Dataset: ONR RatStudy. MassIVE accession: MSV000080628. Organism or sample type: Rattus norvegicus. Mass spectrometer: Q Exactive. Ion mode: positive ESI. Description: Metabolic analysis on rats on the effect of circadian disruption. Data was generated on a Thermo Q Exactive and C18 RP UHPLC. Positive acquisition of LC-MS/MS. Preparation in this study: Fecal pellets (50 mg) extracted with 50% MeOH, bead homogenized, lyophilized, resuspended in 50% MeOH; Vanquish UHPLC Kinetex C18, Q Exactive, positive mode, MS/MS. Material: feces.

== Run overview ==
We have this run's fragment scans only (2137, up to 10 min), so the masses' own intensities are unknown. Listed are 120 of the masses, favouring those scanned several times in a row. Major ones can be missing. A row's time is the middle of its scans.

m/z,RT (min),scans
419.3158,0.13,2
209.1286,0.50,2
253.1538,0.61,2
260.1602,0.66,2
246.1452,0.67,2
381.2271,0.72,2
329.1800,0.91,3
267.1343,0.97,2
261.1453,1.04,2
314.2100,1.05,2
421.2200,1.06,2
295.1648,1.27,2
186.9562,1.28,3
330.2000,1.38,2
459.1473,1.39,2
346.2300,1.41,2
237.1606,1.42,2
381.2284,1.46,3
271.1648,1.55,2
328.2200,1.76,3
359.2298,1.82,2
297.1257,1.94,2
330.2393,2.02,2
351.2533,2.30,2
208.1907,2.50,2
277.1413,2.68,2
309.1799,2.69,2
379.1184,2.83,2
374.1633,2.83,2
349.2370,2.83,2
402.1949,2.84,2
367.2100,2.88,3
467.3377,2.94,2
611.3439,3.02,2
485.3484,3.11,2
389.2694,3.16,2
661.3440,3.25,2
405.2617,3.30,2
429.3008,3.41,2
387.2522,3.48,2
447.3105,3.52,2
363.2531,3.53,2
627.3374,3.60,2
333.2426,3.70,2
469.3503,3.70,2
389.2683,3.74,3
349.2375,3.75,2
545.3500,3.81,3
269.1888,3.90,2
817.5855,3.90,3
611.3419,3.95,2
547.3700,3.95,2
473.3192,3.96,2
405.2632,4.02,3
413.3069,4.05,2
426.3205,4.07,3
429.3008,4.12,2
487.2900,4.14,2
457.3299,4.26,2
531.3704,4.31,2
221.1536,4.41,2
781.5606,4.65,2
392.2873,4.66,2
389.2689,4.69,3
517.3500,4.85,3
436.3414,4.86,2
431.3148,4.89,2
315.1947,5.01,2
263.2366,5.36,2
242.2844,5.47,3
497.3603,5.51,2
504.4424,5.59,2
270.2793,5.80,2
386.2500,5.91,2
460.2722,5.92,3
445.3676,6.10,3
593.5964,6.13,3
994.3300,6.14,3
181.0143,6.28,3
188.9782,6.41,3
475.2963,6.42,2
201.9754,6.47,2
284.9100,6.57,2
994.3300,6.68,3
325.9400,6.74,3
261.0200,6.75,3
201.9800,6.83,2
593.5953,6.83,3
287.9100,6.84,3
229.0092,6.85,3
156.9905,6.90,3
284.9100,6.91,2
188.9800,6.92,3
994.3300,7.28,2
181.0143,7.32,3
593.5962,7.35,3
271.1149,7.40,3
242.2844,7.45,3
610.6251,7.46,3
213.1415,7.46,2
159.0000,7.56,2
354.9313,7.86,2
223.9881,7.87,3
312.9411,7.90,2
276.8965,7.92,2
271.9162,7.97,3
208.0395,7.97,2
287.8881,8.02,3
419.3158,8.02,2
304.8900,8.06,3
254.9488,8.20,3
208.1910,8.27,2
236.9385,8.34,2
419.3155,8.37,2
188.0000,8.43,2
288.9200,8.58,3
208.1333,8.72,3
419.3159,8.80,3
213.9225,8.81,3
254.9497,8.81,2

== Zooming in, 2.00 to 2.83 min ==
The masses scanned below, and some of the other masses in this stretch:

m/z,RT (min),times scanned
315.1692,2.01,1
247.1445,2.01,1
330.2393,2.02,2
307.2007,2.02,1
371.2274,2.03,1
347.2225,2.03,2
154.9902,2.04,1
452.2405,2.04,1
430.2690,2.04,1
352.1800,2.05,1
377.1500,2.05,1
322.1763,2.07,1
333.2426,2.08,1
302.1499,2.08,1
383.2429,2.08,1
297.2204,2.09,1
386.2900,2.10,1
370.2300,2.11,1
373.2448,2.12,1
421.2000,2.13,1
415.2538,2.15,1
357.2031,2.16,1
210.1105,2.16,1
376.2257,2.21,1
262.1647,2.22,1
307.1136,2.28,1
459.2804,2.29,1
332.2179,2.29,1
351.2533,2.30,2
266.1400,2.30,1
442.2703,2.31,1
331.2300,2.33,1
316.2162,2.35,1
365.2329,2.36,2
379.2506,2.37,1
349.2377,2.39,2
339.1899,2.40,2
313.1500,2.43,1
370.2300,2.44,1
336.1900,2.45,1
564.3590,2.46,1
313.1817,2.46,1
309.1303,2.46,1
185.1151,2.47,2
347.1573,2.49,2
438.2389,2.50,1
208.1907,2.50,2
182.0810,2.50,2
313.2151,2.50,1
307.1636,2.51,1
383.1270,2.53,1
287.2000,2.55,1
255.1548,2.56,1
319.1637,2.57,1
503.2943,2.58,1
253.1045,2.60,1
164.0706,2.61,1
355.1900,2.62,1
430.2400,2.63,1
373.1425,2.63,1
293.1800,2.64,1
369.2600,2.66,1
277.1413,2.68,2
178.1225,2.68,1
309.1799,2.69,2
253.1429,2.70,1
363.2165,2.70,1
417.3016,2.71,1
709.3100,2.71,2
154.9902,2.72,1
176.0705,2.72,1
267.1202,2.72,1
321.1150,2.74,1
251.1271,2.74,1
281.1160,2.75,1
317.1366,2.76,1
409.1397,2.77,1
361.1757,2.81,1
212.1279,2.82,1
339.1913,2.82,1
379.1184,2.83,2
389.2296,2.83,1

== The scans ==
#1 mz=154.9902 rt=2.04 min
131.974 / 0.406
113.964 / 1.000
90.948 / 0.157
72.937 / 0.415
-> Reads as inorganic or metal-containing ion. Estimated probability 0.80.

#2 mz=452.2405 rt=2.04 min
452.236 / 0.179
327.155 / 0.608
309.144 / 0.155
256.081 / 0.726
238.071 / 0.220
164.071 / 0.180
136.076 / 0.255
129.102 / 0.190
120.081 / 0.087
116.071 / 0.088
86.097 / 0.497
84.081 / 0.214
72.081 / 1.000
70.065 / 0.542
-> Small ions: 120.081 C8H10N+, 116.071 C5H10NO2+, 86.097 C5H12N+, 84.081 C5H10N+, 72.081 C4H10N+, 70.065 C4H8N+. Possible markers: 86.097 (leucine or isoleucine immonium), 84.081 (lysine or pipecolate immonium), 70.065 (proline immonium).

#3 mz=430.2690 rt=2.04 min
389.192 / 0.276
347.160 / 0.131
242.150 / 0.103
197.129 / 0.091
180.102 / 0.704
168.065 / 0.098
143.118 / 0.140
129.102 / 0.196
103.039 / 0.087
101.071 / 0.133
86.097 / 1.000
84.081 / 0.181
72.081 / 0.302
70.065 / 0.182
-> Ion formula probably C19H36N5O6+. A better scan would help confirm this. Estimated probability 0.71.
Assigned peaks: 70.065 C4H8N+ | 72.081 C4H10N+ | 84.081 C5H10N+ | 86.097 C5H12N+ | 101.071 C4H9N2O+ | 103.039 C4H7O3+ | 129.102 C6H13N2O+ | 143.118 C7H15N2O+ | 168.065 C8H10NO3+ | 180.102 C10H14NO2+ | 197.129 C10H17N2O2+ | 242.150 C11H20N3O3+

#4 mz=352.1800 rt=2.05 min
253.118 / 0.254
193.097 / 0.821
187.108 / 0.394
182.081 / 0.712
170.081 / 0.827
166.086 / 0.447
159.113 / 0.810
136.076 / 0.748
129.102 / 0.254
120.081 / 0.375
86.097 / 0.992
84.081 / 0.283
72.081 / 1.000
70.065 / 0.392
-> Small ions: 120.081 C8H10N+, 86.097 C5H12N+, 84.081 C5H10N+, 72.081 C4H10N+, 70.065 C4H8N+. Possible markers: 120.081 (phenylalanine immonium), 86.097 (leucine or isoleucine immonium), 84.081 (lysine or pipecolate immonium).

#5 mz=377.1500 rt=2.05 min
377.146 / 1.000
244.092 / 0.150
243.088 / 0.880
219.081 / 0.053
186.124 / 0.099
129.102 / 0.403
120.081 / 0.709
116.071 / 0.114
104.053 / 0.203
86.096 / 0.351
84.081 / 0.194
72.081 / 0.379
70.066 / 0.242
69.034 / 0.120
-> Ranked ion formulas (unconfirmed): C22H21N2O4+, score 0.45. Small ions: 120.081 C8H10N+, 116.071 C5H10NO2+, 86.096 C5H12N+, 84.081 C5H10N+, 72.081 C4H10N+, 70.066 C4H8N+, 69.034 C4H5O+. Possible markers: 120.081 (phenylalanine immonium), 86.096 (leucine or isoleucine immonium), 84.081 (lysine or pipecolate immonium).

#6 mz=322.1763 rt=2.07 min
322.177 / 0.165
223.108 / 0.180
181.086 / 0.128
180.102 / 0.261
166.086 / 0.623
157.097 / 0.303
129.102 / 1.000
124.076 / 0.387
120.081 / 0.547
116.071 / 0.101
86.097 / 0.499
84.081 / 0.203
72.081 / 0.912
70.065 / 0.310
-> Tentatively Val-Gly-Phe, CC(C)C(N)C(=O)NCC(=O)NC(Cc1ccccc1)C(=O)O or a related isomer (C16H23N3O4, [M+H]+). Estimated probability 0.64. Likely class: Polypeptides.
Assigned peaks: 70.065 C4H8N+ | 72.081 C4H10N+ | 84.081 C5H10N+ | 86.097 C5H12N+ | 116.071 C5H10NO2+ | 120.081 C8H10N+ | 124.076 C7H10NO+ | 129.102 C6H13N2O+ | 157.097 C7H13N2O2+ | 166.086 C9H12NO2+ | 180.102 C10H14NO2+ | 181.086 C10H13O3+ | 223.108 C11H15N2O3+ | 322.177 C16H24N3O4+ precursor

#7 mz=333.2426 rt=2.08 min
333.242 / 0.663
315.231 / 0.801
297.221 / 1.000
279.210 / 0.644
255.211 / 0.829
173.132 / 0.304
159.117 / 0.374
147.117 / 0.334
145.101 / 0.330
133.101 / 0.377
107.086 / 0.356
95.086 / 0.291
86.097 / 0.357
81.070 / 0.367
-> Mass differences fit H2O to 315.231, 2 H2O to 297.221, 3 H2O to 279.210. Small ions: 173.132 C13H17+, 159.117 C12H15+, 147.117 C11H15+, 145.101 C11H13+, 133.101 C10H13+, 107.086 C8H11+, 95.086 C7H11+, 86.097 C5H12N+, 81.070 C6H9+. Possible markers: 86.097 (leucine or isoleucine immonium).

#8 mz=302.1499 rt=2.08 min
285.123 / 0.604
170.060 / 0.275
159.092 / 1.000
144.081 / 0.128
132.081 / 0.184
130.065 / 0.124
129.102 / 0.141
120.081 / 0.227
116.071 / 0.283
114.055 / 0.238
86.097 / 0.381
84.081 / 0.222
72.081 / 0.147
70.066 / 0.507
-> [M+H]+ of C16H19N3O3; probably trp-pro, NC(Cc1c[nH]c2ccccc12)C(=O)N1CCCC1C(=O)O or a near isomer. Estimated probability 0.77. Likely class: Carboxylic acids and derivatives.
Assigned peaks: 70.066 C4H8N+ | 72.081 C4H10N+ | 84.081 C5H10N+ | 86.097 C5H12N+ | 114.055 C5H8NO2+ | 116.071 C5H10NO2+ | 120.081 C8H10N+ | 129.102 C6H13N2O+ | 130.065 C9H8N+ | 132.081 C9H10N+ | 144.081 C10H10N+ | 159.092 C10H11N2+ | 170.060 C11H8NO+ | 285.123 C16H17N2O3+

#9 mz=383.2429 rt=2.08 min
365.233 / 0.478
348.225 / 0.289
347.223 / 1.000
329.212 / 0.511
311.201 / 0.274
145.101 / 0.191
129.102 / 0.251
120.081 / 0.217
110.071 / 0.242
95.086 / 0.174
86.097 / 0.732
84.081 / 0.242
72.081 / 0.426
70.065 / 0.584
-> Ranked ion formulas (unconfirmed): C22H31N4O2+, score 0.56. The first would be C22H30N4O2 as [M+H]+. Under C22H31N4O2+: fragments: 365.233 C22H29N4O+, 347.223 C22H27N4+, 145.101 C11H13+, 129.102 C6H13N2O+, 120.081 C8H10N+, 110.071 C5H8N3+, 95.086 C7H11+, 86.097 C5H12N+, 84.081 C5H10N+, 72.081 C4H10N+, 70.065 C4H8N+. Mass differences fit H2O to 365.233, 2 H2O to 347.223.

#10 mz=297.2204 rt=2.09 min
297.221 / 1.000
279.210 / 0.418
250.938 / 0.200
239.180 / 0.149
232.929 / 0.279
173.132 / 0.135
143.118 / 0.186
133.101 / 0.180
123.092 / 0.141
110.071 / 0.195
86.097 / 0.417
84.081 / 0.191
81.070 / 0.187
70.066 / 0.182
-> Mass differences fit H2O to 279.210. Small ions: 173.132 C13H17+, 133.101 C10H13+, 86.097 C5H12N+, 84.081 C5H10N+, 81.070 C6H9+, 70.066 C4H8N+. Possible markers: 86.097 (leucine or isoleucine immonium), 84.081 (lysine or pipecolate immonium), 70.066 (proline immonium).

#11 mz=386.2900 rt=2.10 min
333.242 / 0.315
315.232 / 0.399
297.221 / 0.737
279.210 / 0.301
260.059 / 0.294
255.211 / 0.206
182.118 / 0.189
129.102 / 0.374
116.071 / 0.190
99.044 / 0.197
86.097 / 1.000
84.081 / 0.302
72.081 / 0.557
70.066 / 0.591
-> Ion formula probably C21H40NO5+. The call may need more than this one scan. Estimated probability 0.61.
Assigned peaks: 70.066 C4H8N+ | 72.081 C4H10N+ | 84.081 C5H10N+ | 86.097 C5H12N+ | 99.044 C5H7O2+ | 116.071 C5H10NO2+ | 182.118 C10H16NO2+ | 255.211 C19H27+ | 297.221 C21H29O+ | 315.232 C21H31O2+ | 333.242 C21H33O3+

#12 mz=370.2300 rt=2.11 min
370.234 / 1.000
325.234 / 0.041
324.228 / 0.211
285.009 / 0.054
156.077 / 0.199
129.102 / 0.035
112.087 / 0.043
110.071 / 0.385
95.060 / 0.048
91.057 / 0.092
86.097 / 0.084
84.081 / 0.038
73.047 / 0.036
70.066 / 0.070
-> C18H32N3O5+; most likely C18H31N3O5 as [M+H]+. No structure assigned. Estimated probability 0.71.
Assigned peaks: 70.066 C4H8N+ | 84.081 C5H10N+ | 86.097 C5H12N+ | 95.060 C5H7N2+ | 110.071 C5H8N3+ | 112.087 C5H10N3+ | 129.102 C6H13N2O+ | 156.077 C6H10N3O2+ | 324.228 C17H30N3O3+ | 370.234 C18H32N3O5+ precursor

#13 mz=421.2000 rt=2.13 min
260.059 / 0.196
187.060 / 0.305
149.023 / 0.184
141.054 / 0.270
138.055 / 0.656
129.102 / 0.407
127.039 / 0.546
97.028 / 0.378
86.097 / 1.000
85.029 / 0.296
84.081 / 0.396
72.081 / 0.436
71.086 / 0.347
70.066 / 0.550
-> Ranked ion formulas (unconfirmed): C22H30KN4O2+, score 0.64; C18H33N2O7S+, score 0.09. The first would be C22H30N4O2 as [M+K]+. Under C22H30KN4O2+: assigned product ions: 260.059 C14H11KN3+, 187.060 C4H12KN4O2+, 149.023 C4H6KN4+, 138.055 C7H8NO2+, 129.102 C6H13N2O+, 97.028 C5H5O2+, 86.097 C5H12N+, 85.029 C4H5O2+, 84.081 C5H10N+, 72.081 C4H10N+, 71.086 C5H11+, 70.066 C4H8N+.

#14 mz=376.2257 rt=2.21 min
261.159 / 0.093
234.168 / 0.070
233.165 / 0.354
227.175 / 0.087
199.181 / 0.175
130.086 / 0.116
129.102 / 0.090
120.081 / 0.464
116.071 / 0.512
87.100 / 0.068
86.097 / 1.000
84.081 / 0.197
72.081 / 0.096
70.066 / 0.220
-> Tentatively Leu-Ile-Met, CCC(C)C(NC(=O)C(N)CC(C)C)C(=O)NC(CCSC)C(=O)O or a related isomer (C17H33N3O4S, [M+H]+). Estimated probability 0.52.
Assigned peaks: 70.066 C4H8N+ | 72.081 C4H10N+ | 84.081 C5H10N+ | 86.097 C5H12N+ | 116.071 C5H10NO2+ | 120.081 C8H10N+ | 129.102 C6H13N2O+ | 130.086 C6H12NO2+ | 199.181 C11H23N2O+ | 227.175 C12H23N2O2+ | 233.165 C14H21N2O+ | 261.159 C15H21N2O2+

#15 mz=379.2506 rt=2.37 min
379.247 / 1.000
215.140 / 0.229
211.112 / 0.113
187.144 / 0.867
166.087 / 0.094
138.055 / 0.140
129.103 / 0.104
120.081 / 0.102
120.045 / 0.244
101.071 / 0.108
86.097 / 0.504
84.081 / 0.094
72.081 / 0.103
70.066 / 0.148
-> Small ions: 129.103 C6H13N2O+, 120.081 C8H10N+, 101.071 C4H9N2O+, 86.097 C5H12N+, 84.081 C5H10N+, 72.081 C4H10N+, 70.066 C4H8N+. Possible markers: 86.097 (leucine or isoleucine immonium), 70.066 (proline immonium).

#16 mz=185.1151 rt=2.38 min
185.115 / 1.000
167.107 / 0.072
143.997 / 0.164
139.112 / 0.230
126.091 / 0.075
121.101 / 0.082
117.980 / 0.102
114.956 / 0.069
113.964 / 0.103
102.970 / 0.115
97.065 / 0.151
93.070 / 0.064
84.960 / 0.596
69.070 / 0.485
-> Reads as inorganic or metal-containing ion. A better scan would help confirm this. Estimated probability 0.78.

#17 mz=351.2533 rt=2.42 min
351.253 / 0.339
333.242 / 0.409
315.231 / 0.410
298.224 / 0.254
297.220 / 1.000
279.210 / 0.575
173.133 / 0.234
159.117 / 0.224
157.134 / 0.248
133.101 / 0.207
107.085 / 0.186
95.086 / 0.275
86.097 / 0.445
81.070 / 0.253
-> Mass differences fit H2O to 333.242, 2 H2O to 315.231, 3 H2O to 297.220. Small ions: 173.133 C13H17+, 159.117 C12H15+, 133.101 C10H13+, 107.085 C8H11+, 95.086 C7H11+, 86.097 C5H12N+, 81.070 C6H9+. Possible markers: 86.097 (leucine or isoleucine immonium).

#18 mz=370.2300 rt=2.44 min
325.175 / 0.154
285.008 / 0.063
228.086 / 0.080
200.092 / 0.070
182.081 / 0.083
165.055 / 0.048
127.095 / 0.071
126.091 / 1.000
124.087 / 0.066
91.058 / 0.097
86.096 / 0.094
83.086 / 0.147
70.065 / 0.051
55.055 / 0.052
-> Small ions: 86.096 C5H12N+, 83.086 C6H11+, 70.065 C4H8N+, 55.055 C4H7+.

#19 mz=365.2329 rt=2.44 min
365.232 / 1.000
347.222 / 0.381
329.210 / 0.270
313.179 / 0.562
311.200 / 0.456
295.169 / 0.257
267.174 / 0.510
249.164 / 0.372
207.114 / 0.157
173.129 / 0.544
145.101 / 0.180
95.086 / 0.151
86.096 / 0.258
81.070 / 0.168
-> Mass differences fit H2O to 347.222, 3 H2O to 311.200. Small ions: 145.101 C11H13+, 95.086 C7H11+, 86.096 C5H12N+, 81.070 C6H9+. Possible markers: 86.096 (leucine or isoleucine immonium).

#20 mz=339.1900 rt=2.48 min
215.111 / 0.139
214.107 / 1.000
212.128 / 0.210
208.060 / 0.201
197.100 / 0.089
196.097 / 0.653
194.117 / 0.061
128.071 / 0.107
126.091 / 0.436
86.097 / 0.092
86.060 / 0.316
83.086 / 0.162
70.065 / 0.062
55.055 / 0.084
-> Ranked ion formulas (unconfirmed): C17H27N2O5+, score 0.74. The first would be C17H26N2O5 as [M+H]+. Under C17H27N2O5+: peaks explained: 214.107 C10H16NO4+, 212.128 C11H18NO3+, 208.060 C10H10NO4+, 196.097 C10H14NO3+, 194.117 C11H16NO2+, 128.071 C6H10NO2+, 126.091 C7H12NO+, 86.097 C5H12N+, 86.060 C4H8NO+, 83.086 C6H11+, 70.065 C4H8N+, 55.055 C4H7+.

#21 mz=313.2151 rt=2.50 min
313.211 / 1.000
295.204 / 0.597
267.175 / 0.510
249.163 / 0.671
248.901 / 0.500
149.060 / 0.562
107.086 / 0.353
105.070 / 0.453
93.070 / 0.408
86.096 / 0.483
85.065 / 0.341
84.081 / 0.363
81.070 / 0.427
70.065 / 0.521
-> Mass differences fit H2O to 295.204, C2H6O to 267.175. Small ions: 107.086 C8H11+, 105.070 C8H9+, 93.070 C7H9+, 86.096 C5H12N+, 84.081 C5H10N+, 81.070 C6H9+, 70.065 C4H8N+. Possible markers: 86.096 (leucine or isoleucine immonium), 84.081 (lysine or pipecolate immonium), 70.065 (proline immonium).

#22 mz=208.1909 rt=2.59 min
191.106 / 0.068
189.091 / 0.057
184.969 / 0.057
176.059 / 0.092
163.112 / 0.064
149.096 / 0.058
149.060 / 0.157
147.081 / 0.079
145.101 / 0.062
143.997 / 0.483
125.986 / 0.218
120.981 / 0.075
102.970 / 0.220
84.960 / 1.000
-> Ion formula probably C10H26NO3+. The call may need more than this one scan. Much of the strong signal is not assigned to this ion.

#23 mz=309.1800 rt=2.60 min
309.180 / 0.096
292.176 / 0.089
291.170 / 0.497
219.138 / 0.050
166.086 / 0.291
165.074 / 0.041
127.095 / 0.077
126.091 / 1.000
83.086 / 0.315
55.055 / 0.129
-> Ion formula probably C14H26N2NaO4+. The call may need more than this one scan. Estimated probability 0.52.
Assigned peaks: 55.055 C4H7+ | 83.086 C6H11+ | 126.091 C7H12NO+ | 166.086 C9H12NO2+ | 219.138 C14H19O2+ | 291.170 C14H24N2NaO3+ | 309.180 C14H26N2NaO4+ precursor

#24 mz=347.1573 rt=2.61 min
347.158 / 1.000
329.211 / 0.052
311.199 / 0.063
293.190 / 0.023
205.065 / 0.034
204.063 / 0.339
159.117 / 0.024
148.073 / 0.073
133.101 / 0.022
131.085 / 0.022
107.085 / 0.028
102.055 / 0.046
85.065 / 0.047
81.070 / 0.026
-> Small ions: 159.117 C12H15+, 133.101 C10H13+, 131.085 C10H11+, 107.085 C8H11+, 102.055 C4H8NO2+, 81.070 C6H9+.

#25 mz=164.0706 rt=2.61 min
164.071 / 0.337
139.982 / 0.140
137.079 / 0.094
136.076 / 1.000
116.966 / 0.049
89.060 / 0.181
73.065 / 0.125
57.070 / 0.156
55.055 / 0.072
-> The ion is C9H10NO2+. Estimated probability 1.00.
Ranked candidates for C9H11NO3 [M+H-H2O]+: Tyrosine, NC(Cc1ccc(O)cc1)C(=O)O 0.15 | something else 0.85
Assigned peaks: 55.055 C4H7+ | 136.076 C8H10NO+ | 164.071 C9H10NO2+ precursor

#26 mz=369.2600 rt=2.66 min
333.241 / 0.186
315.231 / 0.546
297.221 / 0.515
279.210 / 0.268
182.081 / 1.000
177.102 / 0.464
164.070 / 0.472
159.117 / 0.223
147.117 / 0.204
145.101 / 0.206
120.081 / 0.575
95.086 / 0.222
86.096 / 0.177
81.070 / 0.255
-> Small ions: 159.117 C12H15+, 147.117 C11H15+, 145.101 C11H13+, 120.081 C8H10N+, 95.086 C7H11+, 86.096 C5H12N+, 81.070 C6H9+. Possible markers: 120.081 (phenylalanine immonium), 86.096 (leucine or isoleucine immonium).

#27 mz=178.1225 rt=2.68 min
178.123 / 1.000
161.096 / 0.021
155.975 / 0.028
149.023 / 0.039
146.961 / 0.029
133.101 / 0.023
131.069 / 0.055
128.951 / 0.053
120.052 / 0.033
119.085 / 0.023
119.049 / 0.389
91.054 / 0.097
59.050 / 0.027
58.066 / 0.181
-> The ion is C11H16NO+. Estimated probability 1.00.
Ranked candidates for C11H16NO [M]+: (2-formylphenyl)methyl-trimethylazanium, C[N+](C)(C)Cc1ccccc1C=O 0.16 | trimethyl(phenacyl)azanium, C[N+](C)(C)CC(=O)c1ccccc1 0.09 | (3-formylphenyl)methyl-trimethylazanium, C[N+](C)(C)Cc1cccc(C=O)c1 0.06 | something else 0.69
Assigned peaks: 58.066 C3H8N+ | 59.050 C3H7O+ | 91.054 C7H7+ | 119.049 C8H7O+ | 119.085 C9H11+ | 133.101 C10H13+ | 161.096 C11H13O+ | 178.123 C11H16NO+ precursor

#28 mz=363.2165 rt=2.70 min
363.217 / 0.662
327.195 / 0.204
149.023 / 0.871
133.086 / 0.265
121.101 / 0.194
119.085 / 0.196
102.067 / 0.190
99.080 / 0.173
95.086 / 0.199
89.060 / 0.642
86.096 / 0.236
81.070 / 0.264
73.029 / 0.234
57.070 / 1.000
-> Mass differences fit 2 H2O to 327.195. Small ions: 121.101 C9H13+, 119.085 C9H11+, 95.086 C7H11+, 89.060 C4H9O2+, 86.096 C5H12N+, 81.070 C6H9+, 73.029 C3H5O2+, 57.070 C4H9+. Possible markers: 89.060 (polyethylene glycol unit), 86.096 (leucine or isoleucine immonium).

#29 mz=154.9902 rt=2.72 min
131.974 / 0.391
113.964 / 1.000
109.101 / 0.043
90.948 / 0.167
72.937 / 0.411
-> Reads as inorganic or metal-containing ion. Estimated probability 0.80.

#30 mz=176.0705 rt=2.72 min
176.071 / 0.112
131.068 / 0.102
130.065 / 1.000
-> C10H10NO2+; most likely C10H9NO2 as [M+H]+. No structure assigned. Estimated probability 0.98.
Ranked candidates for C10H9NO2 [M+H]+: Indole-3-acetic acid, O=C(O)Cc1c[nH]c2ccccc12 0.34 | something else 0.66
Assigned peaks: 130.065 C9H8N+ | 176.071 C10H10NO2+ precursor

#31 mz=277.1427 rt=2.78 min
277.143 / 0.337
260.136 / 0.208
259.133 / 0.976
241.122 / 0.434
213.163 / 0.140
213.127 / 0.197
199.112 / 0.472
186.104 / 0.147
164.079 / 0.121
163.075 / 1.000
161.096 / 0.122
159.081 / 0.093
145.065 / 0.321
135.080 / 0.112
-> The ion is C16H21O4+. Estimated probability 1.00.
Assigned peaks: 135.080 C9H11O+ | 145.065 C10H9O+ | 159.081 C11H11O+ | 161.096 C11H13O+ | 163.075 C10H11O2+ | 186.104 C13H14O+• | 199.112 C14H15O+ | 213.127 C15H17O+ | 241.122 C16H17O2+ | 259.133 C16H19O3+ | 277.143 C16H21O4+ precursor

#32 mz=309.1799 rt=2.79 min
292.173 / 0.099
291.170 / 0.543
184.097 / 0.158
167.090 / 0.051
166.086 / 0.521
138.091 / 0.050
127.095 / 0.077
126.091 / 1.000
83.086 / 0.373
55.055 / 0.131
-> Formula only (level 4): C16H24N2O4, [M+H]+.
Assigned peaks: 55.055 C4H7+ | 83.086 C6H11+ | 126.091 C7H12NO+ | 138.091 C8H12NO+ | 166.086 C9H12NO2+ | 184.097 C9H14NO3+ | 291.170 C16H23N2O3+

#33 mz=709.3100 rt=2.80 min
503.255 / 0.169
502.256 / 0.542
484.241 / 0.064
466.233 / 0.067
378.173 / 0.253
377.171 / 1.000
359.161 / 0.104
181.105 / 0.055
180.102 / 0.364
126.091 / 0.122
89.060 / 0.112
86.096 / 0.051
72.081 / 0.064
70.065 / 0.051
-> Small ions: 89.060 C4H9O2+, 86.096 C5H12N+, 72.081 C4H10N+, 70.065 C4H8N+.

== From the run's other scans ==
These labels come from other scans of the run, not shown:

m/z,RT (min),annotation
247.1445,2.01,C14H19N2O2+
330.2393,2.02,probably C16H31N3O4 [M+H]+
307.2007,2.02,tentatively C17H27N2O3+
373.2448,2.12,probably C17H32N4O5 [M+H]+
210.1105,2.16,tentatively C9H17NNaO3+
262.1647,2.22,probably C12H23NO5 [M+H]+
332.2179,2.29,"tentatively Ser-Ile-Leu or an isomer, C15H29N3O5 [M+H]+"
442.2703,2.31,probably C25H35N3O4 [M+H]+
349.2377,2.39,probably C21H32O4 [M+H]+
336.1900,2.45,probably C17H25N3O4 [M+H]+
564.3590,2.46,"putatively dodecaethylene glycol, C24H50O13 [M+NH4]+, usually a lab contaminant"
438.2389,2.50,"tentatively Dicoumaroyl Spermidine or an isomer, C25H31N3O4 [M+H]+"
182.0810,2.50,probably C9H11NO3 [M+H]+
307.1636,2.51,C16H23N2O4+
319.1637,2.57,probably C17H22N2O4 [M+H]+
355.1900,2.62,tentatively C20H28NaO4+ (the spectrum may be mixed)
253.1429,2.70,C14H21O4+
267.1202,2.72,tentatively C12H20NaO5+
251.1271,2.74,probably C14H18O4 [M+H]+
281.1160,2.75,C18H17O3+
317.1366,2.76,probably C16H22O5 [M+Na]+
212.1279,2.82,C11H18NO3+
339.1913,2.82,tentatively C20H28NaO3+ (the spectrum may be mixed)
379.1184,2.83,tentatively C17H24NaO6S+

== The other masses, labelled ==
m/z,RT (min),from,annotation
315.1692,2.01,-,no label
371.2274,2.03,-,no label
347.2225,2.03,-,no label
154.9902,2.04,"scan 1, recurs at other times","probably an inorganic or metal-containing ion (perhaps background, or a peak's tail)"
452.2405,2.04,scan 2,no label
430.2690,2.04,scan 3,tentatively C19H36N5O6+
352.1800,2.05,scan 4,no label
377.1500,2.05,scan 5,no label
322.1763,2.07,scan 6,"tentatively Val-Gly-Phe or an isomer, C16H23N3O4 [M+H]+"
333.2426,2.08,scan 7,no label
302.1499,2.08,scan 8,"likely trp-pro or an isomer, C16H19N3O3 [M+H]+"
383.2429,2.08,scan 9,no label
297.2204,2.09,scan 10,no label
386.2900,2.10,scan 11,tentatively C21H40NO5+
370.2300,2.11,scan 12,probably C18H31N3O5 [M+H]+
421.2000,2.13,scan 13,no label
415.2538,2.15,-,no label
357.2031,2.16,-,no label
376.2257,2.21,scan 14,"tentatively Leu-Ile-Met or an isomer, C17H33N3O4S [M+H]+"
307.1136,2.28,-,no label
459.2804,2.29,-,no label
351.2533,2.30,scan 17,no label
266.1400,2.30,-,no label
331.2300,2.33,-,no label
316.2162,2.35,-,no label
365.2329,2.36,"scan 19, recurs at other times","no label (perhaps background, or a peak's tail)"
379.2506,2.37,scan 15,no label
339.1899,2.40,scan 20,no label
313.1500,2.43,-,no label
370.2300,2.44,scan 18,no label
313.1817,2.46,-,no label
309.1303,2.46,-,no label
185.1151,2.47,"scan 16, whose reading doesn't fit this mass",no label
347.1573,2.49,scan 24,no label
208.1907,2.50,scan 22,tentatively C10H26NO3+ (the spectrum may be mixed)
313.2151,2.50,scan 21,no label
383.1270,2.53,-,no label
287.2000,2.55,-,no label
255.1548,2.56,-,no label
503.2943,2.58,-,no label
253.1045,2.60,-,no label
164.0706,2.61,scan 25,C9H10NO2+
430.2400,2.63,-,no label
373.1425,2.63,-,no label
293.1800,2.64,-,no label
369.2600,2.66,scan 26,no label
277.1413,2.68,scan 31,C16H21O4+
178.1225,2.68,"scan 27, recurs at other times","C11H16NO+ (perhaps background, or a peak's tail)"
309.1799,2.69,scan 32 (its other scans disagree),probably C16H24N2O4 [M+H]+
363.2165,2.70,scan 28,no label
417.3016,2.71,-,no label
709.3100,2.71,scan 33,no label
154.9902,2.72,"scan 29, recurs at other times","probably an inorganic or metal-containing ion (perhaps background, or a peak's tail)"
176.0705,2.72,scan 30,probably C10H9NO2 [M+H]+
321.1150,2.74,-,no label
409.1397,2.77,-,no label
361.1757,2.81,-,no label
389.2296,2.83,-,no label